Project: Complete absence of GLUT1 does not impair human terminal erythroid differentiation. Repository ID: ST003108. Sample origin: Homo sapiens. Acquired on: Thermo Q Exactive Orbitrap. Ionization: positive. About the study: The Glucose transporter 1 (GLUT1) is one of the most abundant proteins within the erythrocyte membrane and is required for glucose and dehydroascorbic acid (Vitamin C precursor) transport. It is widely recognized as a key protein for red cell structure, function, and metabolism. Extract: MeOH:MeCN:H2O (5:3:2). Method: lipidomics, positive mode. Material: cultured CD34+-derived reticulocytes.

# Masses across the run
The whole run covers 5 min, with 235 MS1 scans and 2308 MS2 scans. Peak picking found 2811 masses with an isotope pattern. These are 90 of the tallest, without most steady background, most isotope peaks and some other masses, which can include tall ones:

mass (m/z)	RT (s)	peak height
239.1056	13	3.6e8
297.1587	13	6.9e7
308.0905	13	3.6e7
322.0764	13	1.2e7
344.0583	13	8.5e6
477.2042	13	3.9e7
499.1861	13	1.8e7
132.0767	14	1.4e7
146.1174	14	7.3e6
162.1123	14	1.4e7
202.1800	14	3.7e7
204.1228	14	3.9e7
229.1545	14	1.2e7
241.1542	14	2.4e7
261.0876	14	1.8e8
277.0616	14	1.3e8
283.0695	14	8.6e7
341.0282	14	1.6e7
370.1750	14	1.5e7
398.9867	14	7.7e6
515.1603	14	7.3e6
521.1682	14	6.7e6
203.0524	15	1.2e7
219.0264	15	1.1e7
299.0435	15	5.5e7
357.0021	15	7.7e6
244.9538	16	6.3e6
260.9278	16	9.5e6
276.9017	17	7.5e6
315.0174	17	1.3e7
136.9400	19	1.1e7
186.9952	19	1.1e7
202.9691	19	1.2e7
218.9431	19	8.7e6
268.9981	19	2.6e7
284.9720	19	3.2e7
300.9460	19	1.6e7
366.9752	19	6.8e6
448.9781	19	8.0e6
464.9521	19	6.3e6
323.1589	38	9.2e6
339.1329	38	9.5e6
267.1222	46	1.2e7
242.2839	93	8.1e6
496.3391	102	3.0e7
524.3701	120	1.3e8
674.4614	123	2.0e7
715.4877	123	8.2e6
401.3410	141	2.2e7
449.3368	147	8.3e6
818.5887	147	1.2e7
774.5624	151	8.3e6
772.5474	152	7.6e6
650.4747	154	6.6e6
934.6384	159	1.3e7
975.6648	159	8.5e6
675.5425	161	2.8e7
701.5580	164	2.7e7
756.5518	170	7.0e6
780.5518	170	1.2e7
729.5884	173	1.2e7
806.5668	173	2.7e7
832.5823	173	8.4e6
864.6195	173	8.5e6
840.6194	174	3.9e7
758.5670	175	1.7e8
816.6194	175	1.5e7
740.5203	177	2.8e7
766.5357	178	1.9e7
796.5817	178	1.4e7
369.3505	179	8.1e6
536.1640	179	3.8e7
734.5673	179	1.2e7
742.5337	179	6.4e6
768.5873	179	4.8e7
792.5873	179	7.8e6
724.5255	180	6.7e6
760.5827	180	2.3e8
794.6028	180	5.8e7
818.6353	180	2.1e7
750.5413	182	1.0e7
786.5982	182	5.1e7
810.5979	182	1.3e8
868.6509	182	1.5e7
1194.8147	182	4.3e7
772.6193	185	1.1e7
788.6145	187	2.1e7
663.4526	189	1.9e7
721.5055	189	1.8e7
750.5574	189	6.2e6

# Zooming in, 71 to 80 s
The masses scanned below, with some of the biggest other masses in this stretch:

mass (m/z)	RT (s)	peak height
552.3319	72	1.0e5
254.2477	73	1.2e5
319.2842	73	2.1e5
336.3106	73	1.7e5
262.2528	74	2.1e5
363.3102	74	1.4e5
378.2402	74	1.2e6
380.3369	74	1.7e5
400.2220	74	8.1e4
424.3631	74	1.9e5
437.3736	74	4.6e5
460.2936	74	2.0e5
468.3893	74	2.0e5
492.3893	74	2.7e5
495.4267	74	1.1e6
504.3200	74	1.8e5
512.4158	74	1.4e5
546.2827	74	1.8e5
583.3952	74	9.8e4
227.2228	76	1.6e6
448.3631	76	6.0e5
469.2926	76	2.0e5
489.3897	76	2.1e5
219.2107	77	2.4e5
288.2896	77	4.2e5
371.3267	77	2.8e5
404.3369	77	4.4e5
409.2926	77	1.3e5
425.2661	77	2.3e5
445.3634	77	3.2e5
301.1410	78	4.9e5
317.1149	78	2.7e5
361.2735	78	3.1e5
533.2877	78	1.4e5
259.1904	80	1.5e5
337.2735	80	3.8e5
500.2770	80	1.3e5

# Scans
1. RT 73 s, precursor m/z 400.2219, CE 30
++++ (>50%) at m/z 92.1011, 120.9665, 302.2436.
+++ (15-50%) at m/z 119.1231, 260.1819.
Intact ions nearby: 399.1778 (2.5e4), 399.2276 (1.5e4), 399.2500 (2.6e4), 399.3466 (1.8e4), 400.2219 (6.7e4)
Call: Best ion formula, uncertain: C18H36NNaO5P+. A better scan would help confirm this. Some main peaks are unassigned, so the spectrum may be mixed.

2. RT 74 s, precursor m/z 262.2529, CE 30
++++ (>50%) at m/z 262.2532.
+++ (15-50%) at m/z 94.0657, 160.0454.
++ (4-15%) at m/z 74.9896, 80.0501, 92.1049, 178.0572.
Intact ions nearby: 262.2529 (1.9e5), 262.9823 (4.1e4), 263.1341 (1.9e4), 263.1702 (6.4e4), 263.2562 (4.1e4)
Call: Composition C18H32N+; not identified further. A better scan would help confirm this.

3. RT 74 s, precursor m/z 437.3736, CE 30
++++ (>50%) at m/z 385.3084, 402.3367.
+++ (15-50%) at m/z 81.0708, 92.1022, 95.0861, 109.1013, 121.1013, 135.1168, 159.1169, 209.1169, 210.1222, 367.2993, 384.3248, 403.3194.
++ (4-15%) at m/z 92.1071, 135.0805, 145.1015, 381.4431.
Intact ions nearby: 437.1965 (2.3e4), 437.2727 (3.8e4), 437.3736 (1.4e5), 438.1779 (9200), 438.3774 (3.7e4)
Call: Unknown.

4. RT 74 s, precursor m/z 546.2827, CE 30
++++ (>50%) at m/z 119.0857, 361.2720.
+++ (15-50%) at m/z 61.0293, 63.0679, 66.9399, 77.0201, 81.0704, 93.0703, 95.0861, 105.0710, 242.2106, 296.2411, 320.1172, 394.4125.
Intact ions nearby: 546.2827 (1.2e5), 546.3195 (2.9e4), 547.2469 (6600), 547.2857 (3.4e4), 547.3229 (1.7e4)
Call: Best ion formula, uncertain: C26H45NO9P+.

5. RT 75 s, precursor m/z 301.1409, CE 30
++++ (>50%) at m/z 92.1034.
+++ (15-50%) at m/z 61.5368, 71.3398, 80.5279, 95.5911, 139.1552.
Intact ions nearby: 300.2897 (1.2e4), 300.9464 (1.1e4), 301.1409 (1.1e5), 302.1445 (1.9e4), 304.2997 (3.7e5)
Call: Composition C16H22NaO4+; not identified further. This ion alone may not settle the call. Some main peaks are unassigned, so the spectrum may be mixed.

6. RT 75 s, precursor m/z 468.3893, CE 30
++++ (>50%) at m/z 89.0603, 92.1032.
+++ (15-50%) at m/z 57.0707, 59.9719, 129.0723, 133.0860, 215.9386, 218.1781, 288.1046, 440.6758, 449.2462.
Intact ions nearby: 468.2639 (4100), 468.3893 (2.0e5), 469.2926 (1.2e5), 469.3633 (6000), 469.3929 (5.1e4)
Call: Best ion formula, uncertain: C24H54NO7+. Some main peaks are unassigned, so the spectrum may be mixed.

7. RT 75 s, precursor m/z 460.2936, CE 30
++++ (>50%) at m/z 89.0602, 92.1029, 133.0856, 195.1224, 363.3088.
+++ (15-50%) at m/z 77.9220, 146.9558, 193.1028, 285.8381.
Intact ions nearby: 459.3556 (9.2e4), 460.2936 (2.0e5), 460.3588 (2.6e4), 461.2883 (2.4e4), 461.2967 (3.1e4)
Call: Best ion formula, uncertain: C20H46NO8S+. A better scan would help confirm this.

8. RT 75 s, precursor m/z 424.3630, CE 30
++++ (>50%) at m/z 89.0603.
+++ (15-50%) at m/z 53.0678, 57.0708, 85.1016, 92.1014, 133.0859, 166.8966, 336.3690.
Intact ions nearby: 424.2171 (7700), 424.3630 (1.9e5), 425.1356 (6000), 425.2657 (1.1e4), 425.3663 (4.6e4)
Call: [M+NH4]+ of C22H46O6; a weak lead is Laureth-5, CCCCCCCCCCCCOCCOCCOCCOCCOCCO or something close to it. Confidence 0.70.
Annotated peaks:
- 85.1016: C6H13+
- 57.0708: C4H9+

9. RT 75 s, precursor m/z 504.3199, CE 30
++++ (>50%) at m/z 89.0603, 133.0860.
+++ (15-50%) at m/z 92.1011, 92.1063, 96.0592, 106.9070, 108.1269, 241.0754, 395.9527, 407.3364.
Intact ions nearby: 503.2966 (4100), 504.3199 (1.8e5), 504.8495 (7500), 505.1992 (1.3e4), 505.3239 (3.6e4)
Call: Composition C22H50NO9S+; not identified further. A better scan would help confirm this.

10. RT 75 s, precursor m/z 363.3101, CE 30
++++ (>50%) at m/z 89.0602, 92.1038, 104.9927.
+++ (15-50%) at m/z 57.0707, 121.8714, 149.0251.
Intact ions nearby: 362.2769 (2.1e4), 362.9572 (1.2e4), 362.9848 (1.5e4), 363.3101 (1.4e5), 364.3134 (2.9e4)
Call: Best ion formula, uncertain: C20H43O5+. Some main peaks are unassigned, so the spectrum may be mixed.

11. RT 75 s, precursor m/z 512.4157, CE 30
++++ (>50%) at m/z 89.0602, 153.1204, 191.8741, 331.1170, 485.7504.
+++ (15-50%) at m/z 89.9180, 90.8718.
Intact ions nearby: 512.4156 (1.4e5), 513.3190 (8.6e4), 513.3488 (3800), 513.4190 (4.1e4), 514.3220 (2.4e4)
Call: Best ion formula, uncertain: C26H58NO8+. A better scan would help confirm this. Some main peaks are unassigned, so the spectrum may be mixed.

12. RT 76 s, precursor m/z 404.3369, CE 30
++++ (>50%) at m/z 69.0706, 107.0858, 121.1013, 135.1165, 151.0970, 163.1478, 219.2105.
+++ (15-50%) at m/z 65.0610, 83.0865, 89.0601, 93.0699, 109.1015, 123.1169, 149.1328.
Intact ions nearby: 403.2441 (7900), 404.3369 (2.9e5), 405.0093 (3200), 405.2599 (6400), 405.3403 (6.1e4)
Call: C22H46NO5+; most likely C22H42O5 as [M+NH4]+. No structure assigned. Confidence 0.83.
Annotated peaks:
- 219.2105: C16H27+
- 163.1478: C12H19+
- 151.0970: C6H15O4+
- 149.1328: C11H17+
- 135.1165: C10H15+
- 123.1169: C9H15+
- 121.1013: C9H13+
- 109.1015: C8H13+
- 107.0858: C8H11+
- 93.0699: C7H9+
- 83.0865: C6H11+
- 69.0706: C5H9+

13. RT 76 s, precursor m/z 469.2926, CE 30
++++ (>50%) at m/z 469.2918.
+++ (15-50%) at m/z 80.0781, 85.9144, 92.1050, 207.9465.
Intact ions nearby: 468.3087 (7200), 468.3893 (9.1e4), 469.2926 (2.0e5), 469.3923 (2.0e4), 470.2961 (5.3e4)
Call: Composition C24H46KO6+; not identified further. This ion alone may not settle the call. Some main peaks are unassigned, so the spectrum may be mixed.

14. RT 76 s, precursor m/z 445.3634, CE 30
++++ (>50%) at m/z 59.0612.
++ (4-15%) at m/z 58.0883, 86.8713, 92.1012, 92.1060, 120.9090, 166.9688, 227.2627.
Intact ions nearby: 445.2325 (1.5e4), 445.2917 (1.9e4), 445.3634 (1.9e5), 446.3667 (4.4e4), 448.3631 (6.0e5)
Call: Best ion formula, uncertain: C24H49N2O5+. This ion alone may not settle the call. Confidence 0.62.
Annotated peaks:
- 59.0612: C2H7N2+

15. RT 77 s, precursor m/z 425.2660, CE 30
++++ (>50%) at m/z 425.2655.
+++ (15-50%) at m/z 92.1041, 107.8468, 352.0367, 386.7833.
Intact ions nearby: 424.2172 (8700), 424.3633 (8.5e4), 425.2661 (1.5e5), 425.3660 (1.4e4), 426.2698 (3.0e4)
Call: Comes out with scan 12, and together they fit one molecule, C22H42O5, as [M+NH4]+ there and [M+K]+ here. That would make the ion C22H42KO5+.

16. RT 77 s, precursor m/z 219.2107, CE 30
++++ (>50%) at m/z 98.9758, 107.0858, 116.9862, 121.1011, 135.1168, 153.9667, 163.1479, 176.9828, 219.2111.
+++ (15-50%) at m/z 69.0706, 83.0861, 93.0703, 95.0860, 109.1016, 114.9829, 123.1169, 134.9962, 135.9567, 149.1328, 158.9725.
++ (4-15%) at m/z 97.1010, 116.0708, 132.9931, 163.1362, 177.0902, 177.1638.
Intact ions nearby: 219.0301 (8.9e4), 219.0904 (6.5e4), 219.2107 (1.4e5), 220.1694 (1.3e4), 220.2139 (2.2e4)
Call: Elutes with scan 12, whose fragments include this mass, so it may be a piece broken off in the ion source. Going by this scan only: Best ion formula, uncertain: C16H27+. The spectrum may be mixed.

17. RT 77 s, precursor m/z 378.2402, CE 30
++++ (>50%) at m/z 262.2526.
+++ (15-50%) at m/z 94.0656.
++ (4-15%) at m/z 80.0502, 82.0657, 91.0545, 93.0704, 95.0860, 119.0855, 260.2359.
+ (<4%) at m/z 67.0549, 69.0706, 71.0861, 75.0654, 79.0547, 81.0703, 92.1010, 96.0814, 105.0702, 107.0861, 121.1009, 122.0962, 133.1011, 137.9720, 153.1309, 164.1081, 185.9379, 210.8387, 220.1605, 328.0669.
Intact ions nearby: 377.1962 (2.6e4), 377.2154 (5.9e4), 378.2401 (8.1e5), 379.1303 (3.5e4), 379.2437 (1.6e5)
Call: Composition C18H37NO5P+; not identified further.

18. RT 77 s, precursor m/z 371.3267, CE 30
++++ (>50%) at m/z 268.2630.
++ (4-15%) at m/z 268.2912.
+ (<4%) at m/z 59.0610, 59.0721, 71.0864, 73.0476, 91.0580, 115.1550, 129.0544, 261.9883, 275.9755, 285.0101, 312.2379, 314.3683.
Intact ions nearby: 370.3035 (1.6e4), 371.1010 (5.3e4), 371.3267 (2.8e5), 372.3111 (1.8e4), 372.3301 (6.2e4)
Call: Composition C21H43N2O3+; not identified further. A better scan would help confirm this.

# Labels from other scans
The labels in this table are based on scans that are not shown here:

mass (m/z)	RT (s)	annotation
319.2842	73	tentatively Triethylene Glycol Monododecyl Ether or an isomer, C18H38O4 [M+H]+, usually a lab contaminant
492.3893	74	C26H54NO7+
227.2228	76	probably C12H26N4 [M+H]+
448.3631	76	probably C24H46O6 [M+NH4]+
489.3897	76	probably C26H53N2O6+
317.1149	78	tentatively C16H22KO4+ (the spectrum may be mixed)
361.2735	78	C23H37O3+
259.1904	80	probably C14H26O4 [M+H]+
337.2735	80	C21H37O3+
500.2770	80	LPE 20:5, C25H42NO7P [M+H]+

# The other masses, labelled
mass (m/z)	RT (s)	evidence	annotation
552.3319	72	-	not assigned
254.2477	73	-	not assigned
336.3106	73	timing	probably [M+NH4]+ of the molecule that gives 319.2842 (tentatively Triethylene Glycol Monododecyl Ether or an isomer), usually a lab contaminant
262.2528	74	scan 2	probably C18H32N+
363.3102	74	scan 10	tentatively C20H43O5+ (the spectrum may be mixed)
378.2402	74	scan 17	probably C18H37NO5P+
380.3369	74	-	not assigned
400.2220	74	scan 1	tentatively C18H36NNaO5P+ (the spectrum may be mixed)
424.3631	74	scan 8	tentatively Laureth-5 or an isomer, C22H46O6 [M+NH4]+, usually a lab contaminant
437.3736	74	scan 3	not assigned
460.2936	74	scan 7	tentatively C20H46NO8S+
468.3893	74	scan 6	tentatively C24H54NO7+ (the spectrum may be mixed)
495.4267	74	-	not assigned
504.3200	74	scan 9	probably C22H50NO9S+
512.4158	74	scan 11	tentatively C26H58NO8+ (the spectrum may be mixed)
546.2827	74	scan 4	tentatively C26H45NO9P+
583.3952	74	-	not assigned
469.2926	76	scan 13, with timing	probably [M+K]+ of the molecule that gives 448.3631 (C24H46O6)
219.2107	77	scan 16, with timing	C16H27+, probably an in-source fragment of the molecule that gives 404.3369 (C22H42O5)
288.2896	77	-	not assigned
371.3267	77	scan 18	probably C21H43N2O3+
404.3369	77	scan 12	probably C22H42O5 [M+NH4]+
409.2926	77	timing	probably [M+Na]+ of the molecule that gives 404.3369 (C22H42O5)
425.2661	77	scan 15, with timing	probably [M+K]+ of the molecule that gives 404.3369 (C22H42O5)
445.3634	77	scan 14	tentatively C24H49N2O5+
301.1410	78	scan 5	probably C16H22NaO4+ (the spectrum may be mixed)
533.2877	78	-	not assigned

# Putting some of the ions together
- At 73 s, 2 masses probably come from one molecule, tentatively Triethylene Glycol Monododecyl Ether or an isomer (C18H38O4), usually a lab contaminant: 319.2842 [M+H]+ and 336.3106 [M+NH4]+.
- At 76 s, 2 masses probably come from one molecule, C24H46O6: 448.3631 [M+NH4]+ and 469.2926 [M+K]+.
- At 77 s, 4 masses probably come from one molecule, C22H42O5: 404.3369 [M+NH4]+, 409.2926 [M+Na]+, 425.2661 [M+K]+ and 219.2107 fragment.